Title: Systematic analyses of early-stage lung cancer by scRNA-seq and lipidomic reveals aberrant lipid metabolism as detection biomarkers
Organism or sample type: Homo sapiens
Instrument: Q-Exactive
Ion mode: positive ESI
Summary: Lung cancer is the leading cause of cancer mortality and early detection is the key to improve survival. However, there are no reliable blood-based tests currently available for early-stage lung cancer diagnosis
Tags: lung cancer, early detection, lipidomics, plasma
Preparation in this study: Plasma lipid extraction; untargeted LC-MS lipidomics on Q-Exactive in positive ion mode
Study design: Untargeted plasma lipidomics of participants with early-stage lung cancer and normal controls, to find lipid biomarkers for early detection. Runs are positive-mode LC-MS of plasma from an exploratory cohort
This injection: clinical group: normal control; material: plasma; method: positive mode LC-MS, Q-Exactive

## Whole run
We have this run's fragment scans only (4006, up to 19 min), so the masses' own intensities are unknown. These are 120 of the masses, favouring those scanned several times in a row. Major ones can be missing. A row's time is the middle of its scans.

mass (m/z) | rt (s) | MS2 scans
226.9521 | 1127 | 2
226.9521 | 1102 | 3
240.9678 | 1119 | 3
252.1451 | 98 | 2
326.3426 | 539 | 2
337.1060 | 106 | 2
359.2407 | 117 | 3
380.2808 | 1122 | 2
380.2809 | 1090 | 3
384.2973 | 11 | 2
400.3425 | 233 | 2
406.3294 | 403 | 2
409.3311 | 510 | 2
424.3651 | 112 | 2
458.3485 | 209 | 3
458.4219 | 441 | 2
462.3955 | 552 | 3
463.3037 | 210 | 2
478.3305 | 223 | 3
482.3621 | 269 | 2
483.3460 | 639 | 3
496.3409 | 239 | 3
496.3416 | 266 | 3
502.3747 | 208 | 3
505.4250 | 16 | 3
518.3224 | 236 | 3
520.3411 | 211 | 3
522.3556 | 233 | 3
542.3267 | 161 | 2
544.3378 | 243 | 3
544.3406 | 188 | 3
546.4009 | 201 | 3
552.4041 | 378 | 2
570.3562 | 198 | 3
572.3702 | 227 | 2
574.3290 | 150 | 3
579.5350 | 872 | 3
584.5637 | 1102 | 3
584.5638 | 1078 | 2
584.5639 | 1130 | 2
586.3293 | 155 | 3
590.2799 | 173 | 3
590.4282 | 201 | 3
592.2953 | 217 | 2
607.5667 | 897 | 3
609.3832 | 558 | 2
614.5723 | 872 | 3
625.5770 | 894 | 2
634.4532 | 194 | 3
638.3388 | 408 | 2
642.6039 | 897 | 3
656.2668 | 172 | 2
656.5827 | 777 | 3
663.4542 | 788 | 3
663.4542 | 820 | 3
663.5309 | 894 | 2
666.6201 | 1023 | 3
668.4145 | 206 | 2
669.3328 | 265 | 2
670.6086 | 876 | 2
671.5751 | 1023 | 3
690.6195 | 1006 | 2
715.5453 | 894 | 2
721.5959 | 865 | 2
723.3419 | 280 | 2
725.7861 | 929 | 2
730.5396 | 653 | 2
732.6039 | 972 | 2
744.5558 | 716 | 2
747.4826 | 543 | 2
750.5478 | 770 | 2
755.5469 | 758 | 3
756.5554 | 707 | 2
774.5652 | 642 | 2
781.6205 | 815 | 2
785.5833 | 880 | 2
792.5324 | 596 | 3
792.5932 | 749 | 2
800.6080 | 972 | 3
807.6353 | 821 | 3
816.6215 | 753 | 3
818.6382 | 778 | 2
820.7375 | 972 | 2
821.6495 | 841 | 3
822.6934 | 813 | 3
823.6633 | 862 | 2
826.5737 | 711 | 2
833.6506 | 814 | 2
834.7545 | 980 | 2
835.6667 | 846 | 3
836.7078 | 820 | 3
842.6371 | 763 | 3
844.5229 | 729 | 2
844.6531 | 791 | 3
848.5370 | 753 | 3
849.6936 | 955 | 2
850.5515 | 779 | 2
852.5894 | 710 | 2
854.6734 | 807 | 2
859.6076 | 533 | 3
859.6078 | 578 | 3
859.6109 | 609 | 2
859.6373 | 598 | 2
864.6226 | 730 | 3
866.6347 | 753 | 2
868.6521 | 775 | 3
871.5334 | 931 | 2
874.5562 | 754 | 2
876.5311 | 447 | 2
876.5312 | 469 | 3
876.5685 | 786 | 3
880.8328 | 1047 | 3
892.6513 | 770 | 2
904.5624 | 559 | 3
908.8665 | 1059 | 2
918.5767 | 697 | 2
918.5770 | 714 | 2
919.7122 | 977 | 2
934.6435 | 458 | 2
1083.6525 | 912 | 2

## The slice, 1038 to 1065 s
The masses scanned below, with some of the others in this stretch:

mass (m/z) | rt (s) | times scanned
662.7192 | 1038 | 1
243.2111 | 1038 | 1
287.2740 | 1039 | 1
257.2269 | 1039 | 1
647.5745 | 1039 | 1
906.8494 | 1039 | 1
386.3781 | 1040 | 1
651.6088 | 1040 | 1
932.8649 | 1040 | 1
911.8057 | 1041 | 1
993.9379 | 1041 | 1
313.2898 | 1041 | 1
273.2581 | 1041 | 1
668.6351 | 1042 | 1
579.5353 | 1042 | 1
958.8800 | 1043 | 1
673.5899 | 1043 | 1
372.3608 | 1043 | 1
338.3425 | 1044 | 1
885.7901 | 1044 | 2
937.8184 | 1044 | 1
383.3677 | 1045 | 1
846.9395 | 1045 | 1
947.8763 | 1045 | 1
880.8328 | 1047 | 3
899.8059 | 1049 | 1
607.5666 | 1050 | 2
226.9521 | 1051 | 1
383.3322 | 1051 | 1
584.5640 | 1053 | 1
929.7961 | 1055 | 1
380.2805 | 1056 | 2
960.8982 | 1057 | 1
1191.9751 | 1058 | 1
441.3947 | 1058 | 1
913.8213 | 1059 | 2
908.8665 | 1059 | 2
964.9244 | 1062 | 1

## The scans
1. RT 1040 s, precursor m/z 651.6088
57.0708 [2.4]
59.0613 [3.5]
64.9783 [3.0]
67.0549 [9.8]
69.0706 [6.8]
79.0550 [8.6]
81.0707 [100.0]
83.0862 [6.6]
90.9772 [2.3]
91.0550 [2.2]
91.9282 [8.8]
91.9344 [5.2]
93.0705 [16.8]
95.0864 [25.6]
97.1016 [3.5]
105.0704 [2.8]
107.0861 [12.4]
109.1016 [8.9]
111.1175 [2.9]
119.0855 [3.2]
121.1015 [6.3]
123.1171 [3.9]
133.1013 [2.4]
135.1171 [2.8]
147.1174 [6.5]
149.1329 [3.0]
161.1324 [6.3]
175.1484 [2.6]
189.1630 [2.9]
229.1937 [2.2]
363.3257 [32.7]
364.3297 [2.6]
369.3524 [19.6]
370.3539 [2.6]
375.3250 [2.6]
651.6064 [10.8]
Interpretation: A weak lead: CE 18:1, C45H78O2, [M+H]+.
Peak assignments: 67.0549 C5H7+ | 69.0706 C5H9+ | 79.0550 C6H7+ | 81.0707 C6H9+ | 83.0862 C6H11+ | 93.0705 C7H9+ | 95.0864 C7H11+ | 107.0861 C8H11+ | 109.1016 C8H13+ | 121.1015 C9H13+ | 147.1174 C11H15+ | 161.1324 C12H17+ | 363.3257 C24H43O2+ | 369.3524 C27H45+ | 651.6064 C45H79O2+ precursor

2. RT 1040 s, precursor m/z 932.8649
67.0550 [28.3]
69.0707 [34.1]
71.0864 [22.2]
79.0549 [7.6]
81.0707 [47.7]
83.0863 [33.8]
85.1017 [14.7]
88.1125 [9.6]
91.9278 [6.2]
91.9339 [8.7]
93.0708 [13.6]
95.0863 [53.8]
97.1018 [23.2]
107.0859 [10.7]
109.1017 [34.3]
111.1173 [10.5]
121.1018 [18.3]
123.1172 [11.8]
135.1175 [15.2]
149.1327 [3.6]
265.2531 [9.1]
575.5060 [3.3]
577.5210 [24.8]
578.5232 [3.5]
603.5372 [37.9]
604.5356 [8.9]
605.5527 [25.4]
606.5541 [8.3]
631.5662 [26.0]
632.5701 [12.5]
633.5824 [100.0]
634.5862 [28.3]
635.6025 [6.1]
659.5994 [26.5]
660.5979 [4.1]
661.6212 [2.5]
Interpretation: [M+NH4]+ of TG 56:2, C59H110O6 (rule-based lipid annotation). Sum composition; the individual chains are not resolved.
Peak assignments: 67.0550 C5H7+ | 69.0707 C5H9+ | 71.0864 C5H11+ | 79.0549 C6H7+ | 81.0707 C6H9+ | 83.0863 C6H11+ | 85.1017 C6H13+ | 88.1125 C5H14N+ | 93.0708 C7H9+ | 95.0863 C7H11+ | 97.1018 C7H13+ | 107.0859 C8H11+ | 109.1017 C8H13+ | 111.1173 C8H15+ | 121.1018 C9H13+ | 123.1172 C9H15+ | 135.1175 C10H15+ | 265.2531 C18H33O+ | 577.5210 C37H69O4+ | 603.5372 C39H71O4+ | 604.5356 C38H70NO4+ | 605.5527 C39H73O4+ | 631.5662 C41H75O4+ | 633.5824 C41H77O4+ | 635.6025 C41H79O4+ | 659.5994 C43H79O4+ | 660.5979 C42H78NO4+

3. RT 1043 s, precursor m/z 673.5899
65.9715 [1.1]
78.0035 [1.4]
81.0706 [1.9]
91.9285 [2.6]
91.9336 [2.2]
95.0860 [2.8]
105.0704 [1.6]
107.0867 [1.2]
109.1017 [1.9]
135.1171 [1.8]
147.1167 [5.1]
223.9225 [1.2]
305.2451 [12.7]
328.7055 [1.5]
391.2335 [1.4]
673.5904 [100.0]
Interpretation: Appears at about the same time as scan 1, and together they fit one molecule, C45H78O2, as [M+H]+ there and [M+Na]+ here. That would make the ion C45H78NaO2+.
Peak assignments: 81.0706 C6H9+ | 95.0860 C7H11+ | 105.0704 C8H9+ | 107.0867 C8H11+ | 109.1017 C8H13+ | 135.1171 C10H15+ | 147.1167 C11H15+ | 305.2451 C18H34NaO2+ | 673.5904 C45H78NaO2+ precursor

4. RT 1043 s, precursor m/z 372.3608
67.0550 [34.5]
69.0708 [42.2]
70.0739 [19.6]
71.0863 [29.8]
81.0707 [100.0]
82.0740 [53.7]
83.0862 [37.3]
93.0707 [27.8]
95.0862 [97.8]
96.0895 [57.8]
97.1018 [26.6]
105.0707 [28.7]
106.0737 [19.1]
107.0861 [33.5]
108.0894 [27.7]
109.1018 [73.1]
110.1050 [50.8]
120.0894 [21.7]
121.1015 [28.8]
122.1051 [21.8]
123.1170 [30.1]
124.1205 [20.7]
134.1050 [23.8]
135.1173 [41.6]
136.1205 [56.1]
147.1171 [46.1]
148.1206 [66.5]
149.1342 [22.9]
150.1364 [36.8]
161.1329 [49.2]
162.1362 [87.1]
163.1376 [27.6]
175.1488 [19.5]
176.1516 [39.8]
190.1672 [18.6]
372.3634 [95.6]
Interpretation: Fragments with one fitting formula: 161.1329 C12H17+, 149.1342 C11H17+, 135.1173 C10H15+, 121.1015 C9H13+, 109.1018 C8H13+, 107.0861 C8H11+, 105.0707 C8H9+, 97.1018 C7H13+, 95.0862 C7H11+, 93.0707 C7H9+, 83.0862 C6H11+, 81.0707 C6H9+, 71.0863 C5H11+, 69.0708 C5H9+, 67.0550 C5H7+.

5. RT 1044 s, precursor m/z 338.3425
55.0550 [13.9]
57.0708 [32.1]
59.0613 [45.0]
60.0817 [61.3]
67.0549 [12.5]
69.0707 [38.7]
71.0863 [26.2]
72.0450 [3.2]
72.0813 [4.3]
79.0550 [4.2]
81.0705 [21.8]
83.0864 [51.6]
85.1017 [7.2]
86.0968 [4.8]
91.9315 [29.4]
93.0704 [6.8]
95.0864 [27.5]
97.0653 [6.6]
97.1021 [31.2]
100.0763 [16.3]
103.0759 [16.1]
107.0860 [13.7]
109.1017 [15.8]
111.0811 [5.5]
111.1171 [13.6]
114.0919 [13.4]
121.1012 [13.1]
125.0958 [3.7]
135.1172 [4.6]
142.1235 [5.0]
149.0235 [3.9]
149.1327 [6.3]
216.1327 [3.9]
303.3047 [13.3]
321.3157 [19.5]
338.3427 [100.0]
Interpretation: Ion C22H44NO+, likely [M+H]+ of C22H43NO; structure open.
Peak assignments: 55.0550 C4H7+ | 57.0708 C4H9+ | 60.0817 C3H10N+ | 67.0549 C5H7+ | 69.0707 C5H9+ | 71.0863 C5H11+ | 72.0450 C3H6NO+ | 72.0813 C4H10N+ | 79.0550 C6H7+ | 81.0705 C6H9+ | 83.0864 C6H11+ | 85.1017 C6H13+ | 86.0968 C5H12N+ | 93.0704 C7H9+ | 95.0864 C7H11+ | 97.0653 C6H9O+ | 97.1021 C7H13+ | 100.0763 C5H10NO+ | 107.0860 C8H11+ | 109.1017 C8H13+ | 111.0811 C7H11O+ | 111.1171 C8H15+ | 114.0919 C6H12NO+ | 121.1012 C9H13+ | 125.0958 C8H13O+ | 135.1172 C10H15+ | 142.1235 C8H16NO+ | 149.1327 C11H17+ | 303.3047 C22H39+ | 321.3157 C22H41O+ | 338.3427 C22H44NO+ precursor

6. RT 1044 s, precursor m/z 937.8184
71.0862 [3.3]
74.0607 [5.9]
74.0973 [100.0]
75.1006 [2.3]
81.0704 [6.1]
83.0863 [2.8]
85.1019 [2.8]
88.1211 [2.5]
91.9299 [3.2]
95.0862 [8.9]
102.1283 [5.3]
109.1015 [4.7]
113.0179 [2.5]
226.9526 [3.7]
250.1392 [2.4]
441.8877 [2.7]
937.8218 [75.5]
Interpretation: Elutes with scan 2, and together they fit one molecule, C59H110O6, as [M+NH4]+ there and [M+Na]+ here. The ion is then C59H110NaO6+.

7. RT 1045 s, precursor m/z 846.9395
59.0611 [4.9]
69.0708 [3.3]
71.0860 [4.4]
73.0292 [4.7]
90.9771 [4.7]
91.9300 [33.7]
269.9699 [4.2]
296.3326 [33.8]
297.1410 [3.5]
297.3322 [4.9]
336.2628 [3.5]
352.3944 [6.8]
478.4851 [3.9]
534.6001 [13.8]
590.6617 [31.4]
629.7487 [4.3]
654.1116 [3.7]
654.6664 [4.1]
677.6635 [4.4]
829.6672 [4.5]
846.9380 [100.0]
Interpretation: Fragments with one fitting formula: 73.0292 C3H5O2+, 71.0860 C5H11+, 69.0708 C5H9+, 59.0611 C2H7N2+.

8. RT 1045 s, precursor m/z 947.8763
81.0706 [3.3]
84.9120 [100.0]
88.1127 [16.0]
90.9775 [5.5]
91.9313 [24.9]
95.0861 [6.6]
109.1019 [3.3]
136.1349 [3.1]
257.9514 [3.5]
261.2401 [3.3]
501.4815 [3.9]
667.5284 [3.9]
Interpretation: Fragments with one fitting formula: 95.0861 C7H11+, 88.1127 C5H14N+.

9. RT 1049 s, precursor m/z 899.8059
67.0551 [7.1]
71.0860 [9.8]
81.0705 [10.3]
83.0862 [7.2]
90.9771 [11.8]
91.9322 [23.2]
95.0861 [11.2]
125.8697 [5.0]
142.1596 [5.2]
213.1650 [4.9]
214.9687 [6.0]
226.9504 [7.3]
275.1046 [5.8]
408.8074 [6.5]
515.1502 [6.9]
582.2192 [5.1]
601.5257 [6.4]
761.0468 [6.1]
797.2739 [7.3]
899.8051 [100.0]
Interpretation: The ion is C58H107O6+. A better scan would help confirm this.

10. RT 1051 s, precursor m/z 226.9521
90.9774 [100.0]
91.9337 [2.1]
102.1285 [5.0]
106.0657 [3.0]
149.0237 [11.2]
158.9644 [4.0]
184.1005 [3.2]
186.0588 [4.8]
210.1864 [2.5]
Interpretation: Likely salt cluster ion.

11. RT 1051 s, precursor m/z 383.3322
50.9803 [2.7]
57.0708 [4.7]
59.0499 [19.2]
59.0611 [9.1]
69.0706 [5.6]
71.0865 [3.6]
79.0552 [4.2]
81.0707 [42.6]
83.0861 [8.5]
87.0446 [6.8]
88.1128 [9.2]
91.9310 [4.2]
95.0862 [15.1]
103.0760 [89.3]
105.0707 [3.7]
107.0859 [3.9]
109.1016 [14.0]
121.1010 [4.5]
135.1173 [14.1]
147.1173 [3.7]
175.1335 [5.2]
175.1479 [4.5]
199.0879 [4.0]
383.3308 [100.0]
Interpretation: The ion is C27H43O+. A better scan would help confirm this.

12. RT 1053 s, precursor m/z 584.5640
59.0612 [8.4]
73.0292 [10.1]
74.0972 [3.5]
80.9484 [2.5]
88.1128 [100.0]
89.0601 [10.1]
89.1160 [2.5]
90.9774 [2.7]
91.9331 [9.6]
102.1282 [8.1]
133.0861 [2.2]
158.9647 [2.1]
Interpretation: Fragments with one fitting formula: 102.1282 C6H16N+, 89.0601 C4H9O2+, 88.1128 C5H14N+, 73.0292 C3H5O2+. Formula candidates: C36H74NO4+ 0.62.

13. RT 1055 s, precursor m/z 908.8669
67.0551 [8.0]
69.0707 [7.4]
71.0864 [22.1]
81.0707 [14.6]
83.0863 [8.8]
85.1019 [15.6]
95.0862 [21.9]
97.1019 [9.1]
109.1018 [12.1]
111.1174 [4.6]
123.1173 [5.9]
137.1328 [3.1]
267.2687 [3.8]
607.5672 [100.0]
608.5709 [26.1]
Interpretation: [M+NH4]+ of TG 54:0, C57H110O6 (rule-based lipid annotation).
Peak assignments: 67.0551 C5H7+ | 69.0707 C5H9+ | 71.0864 C5H11+ | 81.0707 C6H9+ | 83.0863 C6H11+ | 85.1019 C6H13+ | 95.0862 C7H11+ | 97.1019 C7H13+ | 109.1018 C8H13+ | 111.1174 C8H15+ | 123.1173 C9H15+ | 607.5672 C39H75O4+

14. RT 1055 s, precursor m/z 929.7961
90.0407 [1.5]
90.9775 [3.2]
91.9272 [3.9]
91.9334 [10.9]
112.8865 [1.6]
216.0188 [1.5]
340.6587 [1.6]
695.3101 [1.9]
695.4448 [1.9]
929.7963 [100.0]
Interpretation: Comes out with scan 13, and the two masses fit one molecule, C57H110O6, as [M+NH4]+ there and [M+K]+ here. So this ion is probably C57H110KO6+.

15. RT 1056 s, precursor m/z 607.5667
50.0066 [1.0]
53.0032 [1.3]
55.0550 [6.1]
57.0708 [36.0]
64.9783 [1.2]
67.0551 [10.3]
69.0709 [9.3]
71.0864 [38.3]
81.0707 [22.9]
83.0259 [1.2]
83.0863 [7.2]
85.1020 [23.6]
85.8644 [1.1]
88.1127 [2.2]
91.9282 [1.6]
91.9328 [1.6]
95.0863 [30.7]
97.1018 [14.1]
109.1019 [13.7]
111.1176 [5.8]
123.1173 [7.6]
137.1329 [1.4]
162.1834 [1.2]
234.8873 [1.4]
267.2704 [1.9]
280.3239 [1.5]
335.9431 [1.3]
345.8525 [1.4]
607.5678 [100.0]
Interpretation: Ion C39H75O4+, likely [M+H-H2O]+ of C39H76O5; structure open. Class: Glycerolipids.
Peak assignments: 55.0550 C4H7+ | 57.0708 C4H9+ | 67.0551 C5H7+ | 69.0709 C5H9+ | 71.0864 C5H11+ | 81.0707 C6H9+ | 83.0863 C6H11+ | 85.1020 C6H13+ | 95.0863 C7H11+ | 97.1018 C7H13+ | 109.1019 C8H13+ | 111.1176 C8H15+ | 123.1173 C9H15+ | 267.2704 C18H35O+ | 607.5678 C39H75O4+ precursor

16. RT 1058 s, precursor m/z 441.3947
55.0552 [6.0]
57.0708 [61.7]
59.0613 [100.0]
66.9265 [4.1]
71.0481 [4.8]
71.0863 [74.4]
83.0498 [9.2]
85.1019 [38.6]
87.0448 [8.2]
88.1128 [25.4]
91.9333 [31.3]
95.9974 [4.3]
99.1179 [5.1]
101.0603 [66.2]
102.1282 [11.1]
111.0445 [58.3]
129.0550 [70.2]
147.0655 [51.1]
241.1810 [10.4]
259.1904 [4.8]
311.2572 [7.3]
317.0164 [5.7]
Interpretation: Ion C27H53O4+, likely [M+H]+ of C27H52O4; structure open.
Ranked candidates for C27H52O4 [M+H]+: CCCCCCCCCCCCCOC(=O)CCCCC(=O)OCCCCCCCC (in silico) (0.14) | other (0.86)
Peak assignments: 55.0552 C4H7+ | 57.0708 C4H9+ | 71.0863 C5H11+ | 83.0498 C5H7O+ | 85.1019 C6H13+ | 87.0448 C4H7O2+ | 99.1179 C7H15+ | 101.0603 C5H9O2+ | 111.0445 C6H7O2+ | 129.0550 C6H9O3+ | 147.0655 C6H11O4+ | 241.1810 C14H25O3+ | 259.1904 C14H27O4+ | 311.2572 C19H35O3+

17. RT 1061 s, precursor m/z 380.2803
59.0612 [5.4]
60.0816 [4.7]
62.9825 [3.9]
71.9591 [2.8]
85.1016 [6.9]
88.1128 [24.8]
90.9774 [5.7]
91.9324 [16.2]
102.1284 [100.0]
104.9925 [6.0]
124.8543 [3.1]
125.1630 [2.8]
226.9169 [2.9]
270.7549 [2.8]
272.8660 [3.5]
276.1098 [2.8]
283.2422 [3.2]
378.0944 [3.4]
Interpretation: Fragments with one fitting formula: 102.1284 C6H16N+, 88.1128 C5H14N+, 85.1016 C6H13+, 59.0612 C2H7N2+. Formula candidates: C22H38NO4+ 0.49.

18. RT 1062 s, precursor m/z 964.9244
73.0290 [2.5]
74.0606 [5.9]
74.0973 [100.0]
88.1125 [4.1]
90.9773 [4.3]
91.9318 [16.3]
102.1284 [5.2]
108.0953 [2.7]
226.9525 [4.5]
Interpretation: Tentative composition C61H120NO6+. The selected precursor is its M+2 isotope peak.

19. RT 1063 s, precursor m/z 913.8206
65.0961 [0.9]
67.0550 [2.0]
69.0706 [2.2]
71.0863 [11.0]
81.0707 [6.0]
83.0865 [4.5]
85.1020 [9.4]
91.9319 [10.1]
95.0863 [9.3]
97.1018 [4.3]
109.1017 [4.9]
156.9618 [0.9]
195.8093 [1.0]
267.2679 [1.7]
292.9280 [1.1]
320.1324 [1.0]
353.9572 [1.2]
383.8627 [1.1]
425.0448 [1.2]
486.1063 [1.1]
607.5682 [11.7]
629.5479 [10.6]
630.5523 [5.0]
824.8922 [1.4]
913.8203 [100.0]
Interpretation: Comes out with scan 13, and the two masses fit one molecule, C57H110O6, as [M+NH4]+ there and [M+Na]+ here. The ion is then C57H110NaO6+.
Peak assignments: 67.0550 C5H7+ | 69.0706 C5H9+ | 71.0863 C5H11+ | 81.0707 C6H9+ | 83.0865 C6H11+ | 85.1020 C6H13+ | 95.0863 C7H11+ | 97.1018 C7H13+ | 109.1017 C8H13+ | 267.2679 C18H35O+ | 629.5479 C39H74NaO4+ | 913.8203 C57H110NaO6+ precursor

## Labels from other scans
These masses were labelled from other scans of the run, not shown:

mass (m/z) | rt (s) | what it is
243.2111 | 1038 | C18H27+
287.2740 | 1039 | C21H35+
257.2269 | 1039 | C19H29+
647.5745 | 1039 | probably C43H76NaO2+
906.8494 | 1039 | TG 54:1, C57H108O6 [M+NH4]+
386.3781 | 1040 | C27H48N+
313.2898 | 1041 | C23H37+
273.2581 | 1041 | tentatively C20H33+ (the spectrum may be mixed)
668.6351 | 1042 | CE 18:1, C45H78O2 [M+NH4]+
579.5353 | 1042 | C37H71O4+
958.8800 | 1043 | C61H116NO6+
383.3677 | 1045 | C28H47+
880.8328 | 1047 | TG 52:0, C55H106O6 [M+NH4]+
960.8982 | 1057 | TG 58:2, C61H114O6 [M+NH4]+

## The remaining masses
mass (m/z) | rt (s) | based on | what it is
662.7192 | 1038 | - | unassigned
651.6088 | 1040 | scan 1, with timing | probably [M+H]+ of the molecule that gives 668.6351 (CE 18:1)
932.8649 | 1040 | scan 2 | TG 56:2, C59H110O6 [M+NH4]+
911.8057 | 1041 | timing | probably [M+Na]+ of the molecule that gives 906.8494 (TG 54:1)
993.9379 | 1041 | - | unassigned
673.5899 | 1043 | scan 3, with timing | probably [M+Na]+ of the molecule that gives 668.6351 (CE 18:1)
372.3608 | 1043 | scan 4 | unassigned
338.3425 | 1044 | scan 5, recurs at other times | probably C22H43NO [M+H]+ (perhaps background, or a peak's tail)
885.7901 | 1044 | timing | probably [M+Na]+ of the molecule that gives 880.8328 (TG 52:0)
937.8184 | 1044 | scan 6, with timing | probably [M+Na]+ of the molecule that gives 932.8649 (TG 56:2)
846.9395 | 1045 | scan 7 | unassigned
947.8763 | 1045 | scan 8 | unassigned
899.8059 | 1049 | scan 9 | probably C58H107O6+
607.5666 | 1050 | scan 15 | probably C39H76O5 [M+H-H2O]+
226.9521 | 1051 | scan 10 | probably a salt cluster ion
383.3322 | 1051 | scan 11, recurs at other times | probably C27H43O+ (perhaps background, or a peak's tail)
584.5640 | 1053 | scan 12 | unassigned
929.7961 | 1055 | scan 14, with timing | probably [M+K]+ of the molecule that gives 908.8665 (TG 54:0)
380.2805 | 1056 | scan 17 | unassigned
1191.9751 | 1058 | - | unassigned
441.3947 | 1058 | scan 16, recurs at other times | probably C27H52O4 [M+H]+ (perhaps background, or a peak's tail)
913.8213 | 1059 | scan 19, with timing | probably [M+Na]+ of the molecule that gives 908.8665 (TG 54:0)
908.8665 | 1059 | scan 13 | TG 54:0, C57H110O6 [M+NH4]+
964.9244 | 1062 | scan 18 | perhaps an isotope peak of C61H120NO6+

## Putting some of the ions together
- At 1039 s, 2 masses probably come from one molecule, TG 54:1 (C57H108O6): 906.8494 [M+NH4]+ and 911.8057 [M+Na]+.
- At 1040 s, 2 masses probably come from one molecule, TG 56:2 (C59H110O6): 932.8649 [M+NH4]+ and 937.8184 [M+Na]+.
- At 1042 s, 3 masses probably come from one molecule, CE 18:1 (C45H78O2): 668.6351 [M+NH4]+, 651.6088 [M+H]+ and 673.5899 [M+Na]+.
- At 1047 s, 2 masses probably come from one molecule, TG 52:0 (C55H106O6): 880.8328 [M+NH4]+ and 885.7901 [M+Na]+.
- At 1059 s, 3 masses probably come from one molecule, TG 54:0 (C57H110O6): 908.8665 [M+NH4]+, 913.8213 [M+Na]+ and 929.7961 [M+K]+.